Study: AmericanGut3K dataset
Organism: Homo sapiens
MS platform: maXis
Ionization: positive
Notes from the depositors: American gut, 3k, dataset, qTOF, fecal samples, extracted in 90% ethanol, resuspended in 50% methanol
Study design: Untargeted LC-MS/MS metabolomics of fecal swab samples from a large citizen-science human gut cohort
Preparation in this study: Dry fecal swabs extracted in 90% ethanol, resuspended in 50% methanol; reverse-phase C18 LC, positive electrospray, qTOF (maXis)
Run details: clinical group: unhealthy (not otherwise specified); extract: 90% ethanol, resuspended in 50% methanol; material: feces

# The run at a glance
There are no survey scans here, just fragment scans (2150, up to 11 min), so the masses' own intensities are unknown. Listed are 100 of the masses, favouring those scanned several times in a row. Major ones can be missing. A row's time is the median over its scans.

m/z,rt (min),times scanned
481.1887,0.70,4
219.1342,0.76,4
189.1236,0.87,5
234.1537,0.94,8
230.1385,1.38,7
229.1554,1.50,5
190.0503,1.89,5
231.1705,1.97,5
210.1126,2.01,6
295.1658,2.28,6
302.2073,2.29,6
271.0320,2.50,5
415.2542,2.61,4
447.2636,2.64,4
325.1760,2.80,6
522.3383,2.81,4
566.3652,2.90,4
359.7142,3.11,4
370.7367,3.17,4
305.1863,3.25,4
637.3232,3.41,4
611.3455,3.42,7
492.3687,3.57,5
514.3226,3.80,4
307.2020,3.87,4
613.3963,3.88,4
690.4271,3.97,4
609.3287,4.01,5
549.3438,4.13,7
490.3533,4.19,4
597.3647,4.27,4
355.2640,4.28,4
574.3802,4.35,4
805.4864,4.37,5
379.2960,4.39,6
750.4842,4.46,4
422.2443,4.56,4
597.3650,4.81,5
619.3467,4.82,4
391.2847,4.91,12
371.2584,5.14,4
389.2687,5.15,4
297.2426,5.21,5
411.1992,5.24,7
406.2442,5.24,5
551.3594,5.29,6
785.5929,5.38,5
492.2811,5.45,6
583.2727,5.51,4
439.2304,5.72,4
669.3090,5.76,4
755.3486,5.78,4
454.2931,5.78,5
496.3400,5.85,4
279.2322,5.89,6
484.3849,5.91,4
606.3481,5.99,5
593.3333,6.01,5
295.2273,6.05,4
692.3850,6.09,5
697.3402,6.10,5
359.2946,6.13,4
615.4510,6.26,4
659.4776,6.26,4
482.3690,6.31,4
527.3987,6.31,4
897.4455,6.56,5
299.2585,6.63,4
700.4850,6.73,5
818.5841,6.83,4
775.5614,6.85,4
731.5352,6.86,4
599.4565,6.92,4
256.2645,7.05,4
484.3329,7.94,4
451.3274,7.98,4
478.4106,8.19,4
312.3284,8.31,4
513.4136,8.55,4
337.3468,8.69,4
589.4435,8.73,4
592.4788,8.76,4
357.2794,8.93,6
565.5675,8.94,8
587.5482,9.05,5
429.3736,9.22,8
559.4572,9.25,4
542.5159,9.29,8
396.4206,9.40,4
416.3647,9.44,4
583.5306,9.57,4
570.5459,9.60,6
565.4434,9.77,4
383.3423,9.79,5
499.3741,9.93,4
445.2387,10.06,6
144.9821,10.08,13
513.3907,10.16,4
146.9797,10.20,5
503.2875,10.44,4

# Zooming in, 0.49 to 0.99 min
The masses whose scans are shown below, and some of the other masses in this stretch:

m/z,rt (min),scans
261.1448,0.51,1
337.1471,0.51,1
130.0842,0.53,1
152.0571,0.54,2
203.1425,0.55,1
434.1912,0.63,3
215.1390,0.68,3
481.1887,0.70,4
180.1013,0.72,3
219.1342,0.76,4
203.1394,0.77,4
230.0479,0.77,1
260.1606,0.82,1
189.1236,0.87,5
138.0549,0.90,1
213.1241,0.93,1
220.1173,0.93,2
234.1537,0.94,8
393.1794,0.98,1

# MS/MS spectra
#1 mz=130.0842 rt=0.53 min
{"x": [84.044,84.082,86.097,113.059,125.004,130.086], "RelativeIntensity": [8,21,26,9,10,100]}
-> Likely formula C6H11NO2 ([M+H]+, ion C6H12NO2+).
Assigned peaks:
84.044 = C4H6NO+ (loss of C2H6O)
84.082 = C5H10N+ (loss of CH2O2)
86.097 = C5H12N+ (loss of CO2)
130.086 = precursor
Candidates for C6H11NO2 [M+H]+, with the chance of each:
0.11 cycloleucine, NC1(C(=O)O)CCCC1
0.89 something else

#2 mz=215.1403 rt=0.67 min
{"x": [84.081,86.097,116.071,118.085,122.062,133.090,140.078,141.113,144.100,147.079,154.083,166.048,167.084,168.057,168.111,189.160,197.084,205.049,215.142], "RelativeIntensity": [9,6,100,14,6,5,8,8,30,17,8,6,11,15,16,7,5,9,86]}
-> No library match. No formula scored well. By mass alone: 116.071 C5H10NO2+, 86.097 C5H12N+, 84.081 C5H10N+.

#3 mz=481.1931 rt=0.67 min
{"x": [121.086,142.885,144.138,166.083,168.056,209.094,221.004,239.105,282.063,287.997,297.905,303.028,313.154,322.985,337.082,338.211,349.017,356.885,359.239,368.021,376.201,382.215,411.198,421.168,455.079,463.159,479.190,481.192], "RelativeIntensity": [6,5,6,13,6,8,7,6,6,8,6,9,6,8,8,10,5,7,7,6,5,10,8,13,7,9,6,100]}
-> Ion formula probably C21H29N4O9+. This ion alone may not settle the call.

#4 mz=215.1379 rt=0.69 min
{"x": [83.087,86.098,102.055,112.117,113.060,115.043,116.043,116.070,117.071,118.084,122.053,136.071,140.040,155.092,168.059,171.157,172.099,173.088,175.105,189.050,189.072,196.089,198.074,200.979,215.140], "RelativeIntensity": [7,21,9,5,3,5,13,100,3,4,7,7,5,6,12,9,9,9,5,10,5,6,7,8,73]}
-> Likely formula C10H18N2O3 ([M+H]+, ion C10H19N2O3+). A better scan would help confirm this.
Assigned peaks:
102.055 = C4H8NO2+
116.070 = C5H10NO2+ (loss of C5H9NO)
215.140 = precursor
Candidates for C10H18N2O3 [M+H]+, with the chance of each:
0.12 Valylproline, CC(C)C(N)C(=O)N1CCCC1C(=O)O
0.88 something else

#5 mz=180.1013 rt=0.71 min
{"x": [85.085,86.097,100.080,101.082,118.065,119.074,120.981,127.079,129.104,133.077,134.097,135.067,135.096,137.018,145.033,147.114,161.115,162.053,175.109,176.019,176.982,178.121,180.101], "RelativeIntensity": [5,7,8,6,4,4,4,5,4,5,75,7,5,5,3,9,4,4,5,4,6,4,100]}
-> Likely formula C10H13NO2 ([M+H]+, ion C10H14NO2+).
Assigned peaks:
118.065 = C8H8N+ (loss of C2H6O2)
134.097 = C9H12N+ (loss of CH2O2)
180.101 = precursor
Candidates for C10H13NO2 [M+H]+, with the chance of each:
0.19 fusaric acid, CCCCc1ccc(C(=O)O)nc1
0.81 something else

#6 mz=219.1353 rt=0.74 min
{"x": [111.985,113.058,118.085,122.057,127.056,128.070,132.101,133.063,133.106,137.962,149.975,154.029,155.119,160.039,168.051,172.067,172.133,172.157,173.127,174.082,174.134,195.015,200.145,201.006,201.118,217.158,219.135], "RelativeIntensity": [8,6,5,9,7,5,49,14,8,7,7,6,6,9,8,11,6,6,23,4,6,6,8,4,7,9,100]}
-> Composition C9H19N2O4+; not identified further. A better scan would help confirm this.

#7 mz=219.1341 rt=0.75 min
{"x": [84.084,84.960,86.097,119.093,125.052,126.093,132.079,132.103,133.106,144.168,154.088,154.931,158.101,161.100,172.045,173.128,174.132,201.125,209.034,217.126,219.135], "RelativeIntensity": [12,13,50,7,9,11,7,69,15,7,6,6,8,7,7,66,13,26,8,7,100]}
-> Likely formula C9H18N2O4 ([M+H]+, ion C9H19N2O4+). A better scan would help confirm this.
Assigned peaks:
86.097 = C5H12N+
132.103 = C6H14NO2+ (loss of C3H5NO2)
173.128 = C8H17N2O2+ (loss of CH2O2)
219.135 = precursor
Candidates for C9H18N2O4 [M+H]+, with the chance of each:
0.19 Serylleucine, CC(C)CC(NC(=O)C(N)CO)C(=O)O
0.16 CC(C)CC(NC(=O)C(O)CN)C(=O)O
0.65 something else

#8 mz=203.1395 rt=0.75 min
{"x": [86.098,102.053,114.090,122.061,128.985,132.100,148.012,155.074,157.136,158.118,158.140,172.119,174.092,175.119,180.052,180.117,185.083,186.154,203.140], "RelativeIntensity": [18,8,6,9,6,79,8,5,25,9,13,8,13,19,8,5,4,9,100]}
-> Likely formula C9H18N2O3 ([M+H]+, ion C9H19N2O3+).

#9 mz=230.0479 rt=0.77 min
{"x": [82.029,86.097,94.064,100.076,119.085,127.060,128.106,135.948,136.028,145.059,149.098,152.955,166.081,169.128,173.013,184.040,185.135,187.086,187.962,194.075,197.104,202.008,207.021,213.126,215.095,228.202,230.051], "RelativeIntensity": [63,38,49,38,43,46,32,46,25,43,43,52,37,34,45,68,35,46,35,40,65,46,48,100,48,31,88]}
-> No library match. No formula scored well. By mass alone: 82.029 C4H4NO+.

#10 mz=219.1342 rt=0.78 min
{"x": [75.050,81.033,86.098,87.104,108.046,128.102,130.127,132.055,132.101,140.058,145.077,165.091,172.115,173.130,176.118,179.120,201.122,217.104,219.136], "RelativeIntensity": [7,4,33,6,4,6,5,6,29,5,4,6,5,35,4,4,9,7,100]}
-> Likely formula C9H18N2O4 ([M+H]+, ion C9H19N2O4+). A better scan would help confirm this.
Assigned peaks:
81.033 = C5H5O+
86.098 = C5H12N+
108.046 = C6H6NO+
132.101 = C6H14NO2+ (loss of C3H5NO2)
140.058 = C6H8N2O2+•
173.130 = C8H17N2O2+ (loss of CH2O2)
219.136 = precursor
Candidates for C9H18N2O4 [M+H]+, with the chance of each:
0.32 CC(C)CC(NC(=O)C(O)CN)C(=O)O
0.21 Serylleucine, CC(C)CC(NC(=O)C(N)CO)C(=O)O
0.47 something else

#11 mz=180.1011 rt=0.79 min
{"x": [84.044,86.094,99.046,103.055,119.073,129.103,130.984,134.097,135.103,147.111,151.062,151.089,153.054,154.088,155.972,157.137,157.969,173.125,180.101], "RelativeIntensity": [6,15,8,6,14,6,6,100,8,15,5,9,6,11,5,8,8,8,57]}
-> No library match. Ranked ion formulas (unconfirmed): C10H14NO2+, score 0.48. Precursor loses CH2O2 to 134.097. By mass alone: 134.097 C9H12N+, 103.055 C8H7+, 84.044 C4H6NO+.

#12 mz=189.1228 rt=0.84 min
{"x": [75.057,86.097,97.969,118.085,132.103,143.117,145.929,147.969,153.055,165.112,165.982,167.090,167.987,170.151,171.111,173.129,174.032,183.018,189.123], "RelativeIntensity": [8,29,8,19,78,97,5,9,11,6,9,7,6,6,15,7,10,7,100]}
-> Composition C8H17N2O3+; not identified further. A better scan would help confirm this.

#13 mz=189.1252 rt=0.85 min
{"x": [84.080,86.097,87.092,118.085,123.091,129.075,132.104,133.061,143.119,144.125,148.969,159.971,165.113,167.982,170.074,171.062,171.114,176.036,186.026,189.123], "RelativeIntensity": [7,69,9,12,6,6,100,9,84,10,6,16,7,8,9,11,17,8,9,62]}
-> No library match. No formula scored well. Precursor loses H2O to 171.114, CH2O2 to 143.119. By mass alone: 143.119 C7H15N2O+, 87.092 C4H11N2+, 86.097 C5H12N+. Possible markers: 86.097 (leucine or isoleucine immonium).

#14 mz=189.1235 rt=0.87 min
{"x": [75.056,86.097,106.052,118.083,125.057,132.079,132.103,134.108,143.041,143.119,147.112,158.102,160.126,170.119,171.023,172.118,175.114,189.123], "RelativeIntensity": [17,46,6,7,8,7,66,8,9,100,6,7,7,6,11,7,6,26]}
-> Likely formula C8H16N2O3 ([M+H]+, ion C8H17N2O3+). A better scan would help confirm this.
Assigned peaks:
75.056 = C2H7N2O+
86.097 = C5H12N+
132.103 = C6H14NO2+ (loss of C2H3NO)
143.119 = C7H15N2O+ (loss of CH2O2)
147.112 = C6H15N2O2+ (loss of C2H2O)
189.123 = precursor
Candidates for C8H16N2O3 [M+H]+, with the chance of each:
0.15 Gly-Ile, CCC(C)C(NC(=O)CN)C(=O)O
0.85 something else

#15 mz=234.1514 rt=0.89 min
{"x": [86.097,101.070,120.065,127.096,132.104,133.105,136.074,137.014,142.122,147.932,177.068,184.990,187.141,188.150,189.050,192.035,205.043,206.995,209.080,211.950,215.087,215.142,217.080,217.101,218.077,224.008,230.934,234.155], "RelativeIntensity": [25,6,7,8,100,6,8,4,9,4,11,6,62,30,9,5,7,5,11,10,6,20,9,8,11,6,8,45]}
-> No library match. No formula scored well. By mass alone: 86.097 C5H12N+. Possible markers: 86.097 (leucine or isoleucine immonium).

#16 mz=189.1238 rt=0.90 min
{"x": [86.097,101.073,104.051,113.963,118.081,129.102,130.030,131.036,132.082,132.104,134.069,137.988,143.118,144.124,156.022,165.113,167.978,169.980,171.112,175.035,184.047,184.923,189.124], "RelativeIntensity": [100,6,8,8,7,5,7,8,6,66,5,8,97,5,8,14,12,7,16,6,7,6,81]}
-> Likely formula C8H16N2O3 ([M+H]+, ion C8H17N2O3+). Class: Carboxylic acids and derivatives. A better scan would help confirm this.
Assigned peaks:
86.097 = C5H12N+
129.102 = C6H13N2O+ (loss of C2H4O2)
143.118 = C7H15N2O+ (loss of CH2O2)
171.112 = C8H15N2O2+ (loss of H2O)
189.124 = precursor
Candidates for C8H16N2O3 [M+H]+, with the chance of each:
0.15 Gly-Ile, CCC(C)C(NC(=O)CN)C(=O)O
0.85 something else

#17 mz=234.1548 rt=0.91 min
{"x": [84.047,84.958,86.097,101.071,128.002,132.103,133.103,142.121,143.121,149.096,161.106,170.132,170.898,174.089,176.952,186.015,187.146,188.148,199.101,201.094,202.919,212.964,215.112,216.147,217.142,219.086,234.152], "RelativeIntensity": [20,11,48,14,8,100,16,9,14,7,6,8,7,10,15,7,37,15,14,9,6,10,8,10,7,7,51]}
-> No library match. No formula scored well. By mass alone: 101.071 C4H9N2O+, 86.097 C5H12N+. Possible markers: 86.097 (leucine or isoleucine immonium).

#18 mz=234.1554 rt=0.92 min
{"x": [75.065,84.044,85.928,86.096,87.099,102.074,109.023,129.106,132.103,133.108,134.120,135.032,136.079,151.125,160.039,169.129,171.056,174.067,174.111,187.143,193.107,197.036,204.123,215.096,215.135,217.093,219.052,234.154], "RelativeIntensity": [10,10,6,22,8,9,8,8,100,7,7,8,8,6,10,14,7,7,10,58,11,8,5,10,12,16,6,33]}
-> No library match. No formula scored well.

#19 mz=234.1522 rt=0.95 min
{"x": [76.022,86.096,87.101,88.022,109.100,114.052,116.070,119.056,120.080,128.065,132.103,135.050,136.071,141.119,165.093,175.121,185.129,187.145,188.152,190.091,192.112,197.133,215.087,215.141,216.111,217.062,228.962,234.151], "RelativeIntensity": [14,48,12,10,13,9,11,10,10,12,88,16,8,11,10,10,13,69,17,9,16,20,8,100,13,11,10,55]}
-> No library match. No formula scored well. By mass alone: 116.070 C5H10NO2+, 86.096 C5H12N+. Possible markers: 86.096 (leucine or isoleucine immonium).

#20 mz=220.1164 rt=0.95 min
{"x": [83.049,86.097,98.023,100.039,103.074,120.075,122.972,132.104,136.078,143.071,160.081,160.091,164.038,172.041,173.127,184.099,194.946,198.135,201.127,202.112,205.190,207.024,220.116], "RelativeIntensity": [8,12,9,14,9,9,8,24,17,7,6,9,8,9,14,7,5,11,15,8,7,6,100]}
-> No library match. No formula scored well. By mass alone: 83.049 C5H7O+.

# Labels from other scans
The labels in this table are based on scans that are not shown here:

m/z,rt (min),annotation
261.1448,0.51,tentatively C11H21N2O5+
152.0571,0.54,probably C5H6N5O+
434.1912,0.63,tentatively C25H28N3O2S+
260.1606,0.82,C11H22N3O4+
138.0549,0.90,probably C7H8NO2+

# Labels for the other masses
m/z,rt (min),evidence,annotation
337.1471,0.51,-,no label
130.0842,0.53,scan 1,probably C6H11NO2 [M+H]+
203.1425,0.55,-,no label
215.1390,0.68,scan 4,probably C10H18N2O3 [M+H]+
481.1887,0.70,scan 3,tentatively C21H29N4O9+
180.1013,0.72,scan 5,probably C10H13NO2 [M+H]+
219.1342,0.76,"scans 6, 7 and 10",probably C9H18N2O4 [M+H]+
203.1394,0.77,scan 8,probably C9H18N2O3 [M+H]+
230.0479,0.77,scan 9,no label
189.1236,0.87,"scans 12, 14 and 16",probably C8H16N2O3 [M+H]+
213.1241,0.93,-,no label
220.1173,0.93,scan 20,no label
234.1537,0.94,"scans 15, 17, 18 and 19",no label
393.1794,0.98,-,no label